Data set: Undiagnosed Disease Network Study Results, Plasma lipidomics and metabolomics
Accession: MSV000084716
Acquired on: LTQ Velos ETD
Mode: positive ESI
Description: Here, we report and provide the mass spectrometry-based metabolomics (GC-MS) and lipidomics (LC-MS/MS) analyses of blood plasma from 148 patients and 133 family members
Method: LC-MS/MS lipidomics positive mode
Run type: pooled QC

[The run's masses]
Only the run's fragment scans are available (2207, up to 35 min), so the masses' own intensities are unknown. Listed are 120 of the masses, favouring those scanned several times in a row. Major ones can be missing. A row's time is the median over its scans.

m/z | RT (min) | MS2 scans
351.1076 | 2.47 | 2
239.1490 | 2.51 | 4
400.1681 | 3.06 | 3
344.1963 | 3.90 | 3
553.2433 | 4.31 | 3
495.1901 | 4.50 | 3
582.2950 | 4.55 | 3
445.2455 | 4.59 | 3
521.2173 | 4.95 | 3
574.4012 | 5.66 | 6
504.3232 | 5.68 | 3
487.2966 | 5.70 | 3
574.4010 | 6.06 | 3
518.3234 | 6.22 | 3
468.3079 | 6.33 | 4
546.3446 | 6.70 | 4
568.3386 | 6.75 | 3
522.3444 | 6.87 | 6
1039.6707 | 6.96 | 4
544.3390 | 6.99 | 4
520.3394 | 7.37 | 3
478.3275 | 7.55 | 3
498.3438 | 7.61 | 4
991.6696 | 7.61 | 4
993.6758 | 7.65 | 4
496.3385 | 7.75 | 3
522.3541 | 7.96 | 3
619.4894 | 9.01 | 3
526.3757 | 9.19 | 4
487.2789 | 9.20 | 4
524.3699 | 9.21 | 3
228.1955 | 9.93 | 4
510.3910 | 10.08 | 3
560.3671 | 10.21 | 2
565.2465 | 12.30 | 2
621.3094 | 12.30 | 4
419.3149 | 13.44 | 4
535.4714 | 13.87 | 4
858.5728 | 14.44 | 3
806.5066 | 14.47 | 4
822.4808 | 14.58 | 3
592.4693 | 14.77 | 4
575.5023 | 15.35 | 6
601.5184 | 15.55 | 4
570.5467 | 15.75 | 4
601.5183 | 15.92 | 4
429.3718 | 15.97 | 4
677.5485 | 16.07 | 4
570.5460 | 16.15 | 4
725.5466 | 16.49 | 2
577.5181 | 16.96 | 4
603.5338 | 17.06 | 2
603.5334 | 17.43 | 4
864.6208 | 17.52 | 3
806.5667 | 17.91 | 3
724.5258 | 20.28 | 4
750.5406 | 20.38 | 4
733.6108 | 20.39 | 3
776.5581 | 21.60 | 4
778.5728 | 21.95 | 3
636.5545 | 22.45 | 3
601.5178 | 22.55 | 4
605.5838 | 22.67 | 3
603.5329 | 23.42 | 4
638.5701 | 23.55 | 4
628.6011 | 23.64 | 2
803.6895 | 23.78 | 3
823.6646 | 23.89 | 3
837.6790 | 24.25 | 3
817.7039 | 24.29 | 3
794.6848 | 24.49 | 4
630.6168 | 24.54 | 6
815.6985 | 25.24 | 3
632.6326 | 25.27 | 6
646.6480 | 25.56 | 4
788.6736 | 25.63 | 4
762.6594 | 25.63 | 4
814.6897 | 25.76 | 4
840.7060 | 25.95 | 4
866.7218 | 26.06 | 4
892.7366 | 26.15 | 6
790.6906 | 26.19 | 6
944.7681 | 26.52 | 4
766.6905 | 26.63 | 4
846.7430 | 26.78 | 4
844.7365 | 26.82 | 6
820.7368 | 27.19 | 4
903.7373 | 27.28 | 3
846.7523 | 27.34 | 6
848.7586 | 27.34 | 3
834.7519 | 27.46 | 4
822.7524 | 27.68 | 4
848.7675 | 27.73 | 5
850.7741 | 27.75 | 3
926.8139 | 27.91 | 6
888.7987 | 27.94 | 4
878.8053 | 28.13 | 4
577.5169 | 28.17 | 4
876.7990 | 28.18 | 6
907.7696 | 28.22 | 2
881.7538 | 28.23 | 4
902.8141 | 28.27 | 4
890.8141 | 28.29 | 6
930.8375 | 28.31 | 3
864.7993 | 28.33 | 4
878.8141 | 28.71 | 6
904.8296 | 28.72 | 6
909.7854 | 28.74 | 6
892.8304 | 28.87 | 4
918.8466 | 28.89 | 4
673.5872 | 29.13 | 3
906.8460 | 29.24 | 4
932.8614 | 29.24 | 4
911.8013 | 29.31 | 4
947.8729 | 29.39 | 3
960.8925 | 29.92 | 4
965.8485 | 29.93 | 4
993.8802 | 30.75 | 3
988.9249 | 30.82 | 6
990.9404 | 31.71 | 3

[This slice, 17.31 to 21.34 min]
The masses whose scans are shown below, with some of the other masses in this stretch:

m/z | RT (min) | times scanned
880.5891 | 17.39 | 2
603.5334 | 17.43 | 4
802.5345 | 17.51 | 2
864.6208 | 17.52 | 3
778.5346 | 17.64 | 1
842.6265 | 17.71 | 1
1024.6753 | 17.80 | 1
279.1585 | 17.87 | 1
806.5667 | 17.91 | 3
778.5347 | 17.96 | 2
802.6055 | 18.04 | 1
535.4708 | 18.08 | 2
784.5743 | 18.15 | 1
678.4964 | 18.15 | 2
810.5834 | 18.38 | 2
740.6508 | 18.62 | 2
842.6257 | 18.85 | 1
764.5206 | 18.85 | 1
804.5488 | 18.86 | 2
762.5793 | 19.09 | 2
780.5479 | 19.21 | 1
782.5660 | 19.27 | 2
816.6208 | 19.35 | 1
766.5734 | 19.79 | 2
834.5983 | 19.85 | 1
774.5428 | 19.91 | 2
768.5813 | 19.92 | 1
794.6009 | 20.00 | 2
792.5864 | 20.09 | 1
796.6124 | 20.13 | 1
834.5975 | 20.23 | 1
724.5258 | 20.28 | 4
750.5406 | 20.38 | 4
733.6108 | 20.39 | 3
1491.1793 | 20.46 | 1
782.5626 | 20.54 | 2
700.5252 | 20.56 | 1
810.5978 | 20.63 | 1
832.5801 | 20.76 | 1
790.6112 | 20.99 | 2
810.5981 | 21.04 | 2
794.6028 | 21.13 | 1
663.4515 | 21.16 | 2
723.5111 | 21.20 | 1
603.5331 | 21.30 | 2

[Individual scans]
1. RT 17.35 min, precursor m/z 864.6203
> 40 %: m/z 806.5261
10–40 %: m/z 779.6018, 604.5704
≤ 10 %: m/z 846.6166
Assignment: Tentative composition C46H90NO11S+. A better scan would help confirm this. Much of the strong signal is not assigned to this ion.

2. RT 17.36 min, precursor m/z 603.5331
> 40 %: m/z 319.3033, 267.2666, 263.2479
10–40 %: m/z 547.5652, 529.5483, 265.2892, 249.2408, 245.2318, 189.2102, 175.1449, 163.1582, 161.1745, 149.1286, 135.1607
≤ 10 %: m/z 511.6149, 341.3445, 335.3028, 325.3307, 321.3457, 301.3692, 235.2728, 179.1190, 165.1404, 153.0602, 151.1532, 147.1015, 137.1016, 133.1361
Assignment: Tentative composition C39H71O4+. Much of the strong signal is not assigned to this ion.

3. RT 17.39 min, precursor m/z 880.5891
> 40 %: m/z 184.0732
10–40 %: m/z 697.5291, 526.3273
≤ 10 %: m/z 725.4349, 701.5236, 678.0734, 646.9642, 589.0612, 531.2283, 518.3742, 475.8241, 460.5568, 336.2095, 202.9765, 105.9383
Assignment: Tentative composition C45H87NO13P+. A better scan would help confirm this.
Peak formulas, by exact mass:
- 184.0732 C5H15NO4P+
- 697.5291 C44H74O4P+
- 701.5236 C43H74O5P+

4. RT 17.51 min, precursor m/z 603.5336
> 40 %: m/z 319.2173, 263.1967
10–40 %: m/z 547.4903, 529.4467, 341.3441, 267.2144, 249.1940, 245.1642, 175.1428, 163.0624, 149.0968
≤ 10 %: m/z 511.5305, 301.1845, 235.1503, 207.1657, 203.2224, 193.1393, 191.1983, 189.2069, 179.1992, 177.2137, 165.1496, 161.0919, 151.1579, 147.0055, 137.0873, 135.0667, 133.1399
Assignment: Tentative composition C39H71O4+. Much of the strong signal is not assigned to this ion.

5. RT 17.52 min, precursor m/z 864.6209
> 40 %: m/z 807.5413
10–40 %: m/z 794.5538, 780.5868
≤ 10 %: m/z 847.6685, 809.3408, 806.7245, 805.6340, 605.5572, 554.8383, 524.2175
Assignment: Tentative composition C46H90NO11S+. A better scan would help confirm this. Much of the strong signal is not assigned to this ion.

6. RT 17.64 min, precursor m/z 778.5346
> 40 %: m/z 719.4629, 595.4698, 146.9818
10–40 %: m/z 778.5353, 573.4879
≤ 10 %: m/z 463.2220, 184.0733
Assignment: Tentative composition C42H78NNaO8P+. Likely class: Glycerophospholipids.
Peak formulas, by exact mass:
- 146.9818 C2H5NaO4P+
- 573.4879 C37H65O4+
- 719.4629 C39H69NaO8P+ (loss of C3H9N)
- 778.5353 precursor

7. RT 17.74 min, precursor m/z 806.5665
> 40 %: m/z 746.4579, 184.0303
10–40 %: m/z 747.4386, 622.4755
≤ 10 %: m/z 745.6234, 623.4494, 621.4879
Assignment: Tentative composition C46H81NO8P+. A better scan would help confirm this. Much of the strong signal is not assigned to this ion.

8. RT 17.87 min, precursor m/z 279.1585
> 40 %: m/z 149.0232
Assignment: Ion C16H23O4+, likely [M+H]+ of C16H22O4; structure open.
Candidates for C16H22O4 [M+H]+, with the chance of each:
- Dibutyl phthalate, CCCCOC(=O)c1ccccc1C(=O)OCCCC: 27%
- Diisobutyl phthalate, CC(C)COC(=O)c1ccccc1C(=O)OCC(C)C: 6%
- Octyl hydrogen phthalate, CCCCCCCCOC(=O)c1ccccc1C(=O)O: 5%
- something else: 62%
Peak formulas, by exact mass:
- 149.0232 C8H5O3+

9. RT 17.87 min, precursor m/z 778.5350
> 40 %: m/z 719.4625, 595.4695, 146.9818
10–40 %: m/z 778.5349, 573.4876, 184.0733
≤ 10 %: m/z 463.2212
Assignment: Tentative composition C42H78NNaO8P+.
Peak formulas, by exact mass:
- 146.9818 C2H5NaO4P+
- 573.4876 C37H65O4+
- 719.4625 C39H69NaO8P+ (loss of C3H9N)
- 778.5349 precursor

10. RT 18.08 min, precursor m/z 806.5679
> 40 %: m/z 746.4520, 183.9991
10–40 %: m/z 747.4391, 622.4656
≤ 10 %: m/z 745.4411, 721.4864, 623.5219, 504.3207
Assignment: Tentative composition C46H81NO8P+. A better scan would help confirm this.

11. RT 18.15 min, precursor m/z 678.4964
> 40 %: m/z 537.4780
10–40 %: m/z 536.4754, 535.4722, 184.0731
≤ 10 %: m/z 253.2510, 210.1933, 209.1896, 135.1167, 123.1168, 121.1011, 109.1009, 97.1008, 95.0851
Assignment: Tentative composition C36H71NO8P+. The selected precursor is its M+2 isotope peak.

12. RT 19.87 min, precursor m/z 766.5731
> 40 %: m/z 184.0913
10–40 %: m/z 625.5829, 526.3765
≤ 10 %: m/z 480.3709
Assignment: Tentative composition C44H81NO7P+. Much of the strong signal is not assigned to this ion.

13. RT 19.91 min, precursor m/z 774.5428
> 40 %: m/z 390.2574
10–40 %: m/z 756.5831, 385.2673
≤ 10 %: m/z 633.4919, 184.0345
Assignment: Ion formula C45H77NO7P+; adduct and structure open. A better scan would help confirm this.

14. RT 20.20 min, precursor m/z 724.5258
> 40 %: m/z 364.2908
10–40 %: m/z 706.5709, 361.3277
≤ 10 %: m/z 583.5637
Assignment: Tentative composition C41H75NO7P+. A better scan would help confirm this.

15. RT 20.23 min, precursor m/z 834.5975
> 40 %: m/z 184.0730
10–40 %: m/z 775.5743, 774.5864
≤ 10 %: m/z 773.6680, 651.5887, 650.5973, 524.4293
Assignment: phosphatidylcholine; PC 40:6; C48H84NO8P; [M+H]+.
Peak formulas, by exact mass:
- 184.0730 C5H15NO4P+

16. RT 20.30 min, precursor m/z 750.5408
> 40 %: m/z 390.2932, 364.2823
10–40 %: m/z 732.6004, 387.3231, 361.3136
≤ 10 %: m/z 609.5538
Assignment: Ion formula C43H77NO7P+; adduct and structure open. A better scan would help confirm this.

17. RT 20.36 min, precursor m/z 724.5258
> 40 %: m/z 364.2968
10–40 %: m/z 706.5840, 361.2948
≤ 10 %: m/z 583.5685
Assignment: Tentative composition C41H75NO7P+. A better scan would help confirm this.
Peak formulas, by exact mass:
- 364.2968 C19H43NO3P+

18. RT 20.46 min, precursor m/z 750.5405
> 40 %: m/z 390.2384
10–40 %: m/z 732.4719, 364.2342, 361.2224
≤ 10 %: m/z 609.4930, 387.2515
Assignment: Tentative composition C43H77NO7P+. A better scan would help confirm this.

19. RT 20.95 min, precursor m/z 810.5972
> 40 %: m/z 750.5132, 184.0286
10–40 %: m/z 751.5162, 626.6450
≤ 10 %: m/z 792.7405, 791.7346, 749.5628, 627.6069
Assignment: Tentative composition C46H85NO8P+.

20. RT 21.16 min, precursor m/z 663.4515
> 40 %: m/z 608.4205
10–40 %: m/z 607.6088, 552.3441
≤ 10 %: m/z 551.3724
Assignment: Ion formula C42H64O4P+; adduct and structure open. A better scan would help confirm this.

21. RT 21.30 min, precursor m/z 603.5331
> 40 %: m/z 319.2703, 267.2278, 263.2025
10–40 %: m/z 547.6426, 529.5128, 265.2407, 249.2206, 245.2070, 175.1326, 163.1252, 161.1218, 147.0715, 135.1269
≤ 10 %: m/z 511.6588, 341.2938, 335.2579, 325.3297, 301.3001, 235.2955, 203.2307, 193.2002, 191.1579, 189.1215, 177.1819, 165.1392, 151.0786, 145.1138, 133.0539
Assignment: Tentative composition C39H71O4+. A better scan would help confirm this.

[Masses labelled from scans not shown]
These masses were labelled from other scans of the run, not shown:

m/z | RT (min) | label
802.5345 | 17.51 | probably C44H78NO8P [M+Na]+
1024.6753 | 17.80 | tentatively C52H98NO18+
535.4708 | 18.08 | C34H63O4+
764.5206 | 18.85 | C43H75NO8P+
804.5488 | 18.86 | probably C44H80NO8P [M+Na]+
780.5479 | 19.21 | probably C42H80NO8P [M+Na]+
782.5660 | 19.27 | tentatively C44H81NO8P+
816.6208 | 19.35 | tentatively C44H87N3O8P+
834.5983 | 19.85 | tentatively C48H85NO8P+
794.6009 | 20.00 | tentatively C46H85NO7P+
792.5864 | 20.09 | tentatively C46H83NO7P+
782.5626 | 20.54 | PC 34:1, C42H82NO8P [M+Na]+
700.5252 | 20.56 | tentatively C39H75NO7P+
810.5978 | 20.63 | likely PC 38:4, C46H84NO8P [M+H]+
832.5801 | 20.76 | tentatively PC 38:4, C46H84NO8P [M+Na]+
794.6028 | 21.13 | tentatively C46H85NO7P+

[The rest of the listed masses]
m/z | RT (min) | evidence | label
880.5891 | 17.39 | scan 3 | tentatively C45H87NO13P+
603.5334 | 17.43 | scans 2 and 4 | tentatively C39H71O4+ (the spectrum may be mixed)
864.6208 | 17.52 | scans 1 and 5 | tentatively C46H90NO11S+ (the spectrum may be mixed)
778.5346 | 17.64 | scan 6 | tentatively C42H78NNaO8P+
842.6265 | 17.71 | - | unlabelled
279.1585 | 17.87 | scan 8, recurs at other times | probably C16H22O4 [M+H]+ (perhaps background, or a peak's tail)
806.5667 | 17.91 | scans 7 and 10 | tentatively C46H81NO8P+ (the spectrum may be mixed)
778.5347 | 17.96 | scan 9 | tentatively C42H78NNaO8P+
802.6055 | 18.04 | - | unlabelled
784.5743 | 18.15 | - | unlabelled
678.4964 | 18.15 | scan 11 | perhaps an isotope peak of C36H71NO8P+
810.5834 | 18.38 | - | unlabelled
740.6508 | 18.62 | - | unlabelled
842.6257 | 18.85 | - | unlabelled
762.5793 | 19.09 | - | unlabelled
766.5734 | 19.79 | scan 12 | tentatively C44H81NO7P+ (the spectrum may be mixed)
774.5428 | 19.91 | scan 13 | probably C45H77NO7P+
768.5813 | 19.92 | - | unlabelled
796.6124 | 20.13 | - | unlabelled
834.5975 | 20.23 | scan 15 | PC 40:6, C48H84NO8P [M+H]+
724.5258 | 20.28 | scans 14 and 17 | tentatively C41H75NO7P+
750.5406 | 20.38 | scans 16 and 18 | probably C43H77NO7P+
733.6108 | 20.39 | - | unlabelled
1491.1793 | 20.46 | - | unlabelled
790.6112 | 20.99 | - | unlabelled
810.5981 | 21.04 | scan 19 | tentatively C46H85NO8P+
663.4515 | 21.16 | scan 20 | probably C42H64O4P+
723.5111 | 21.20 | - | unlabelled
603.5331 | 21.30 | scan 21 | tentatively C39H71O4+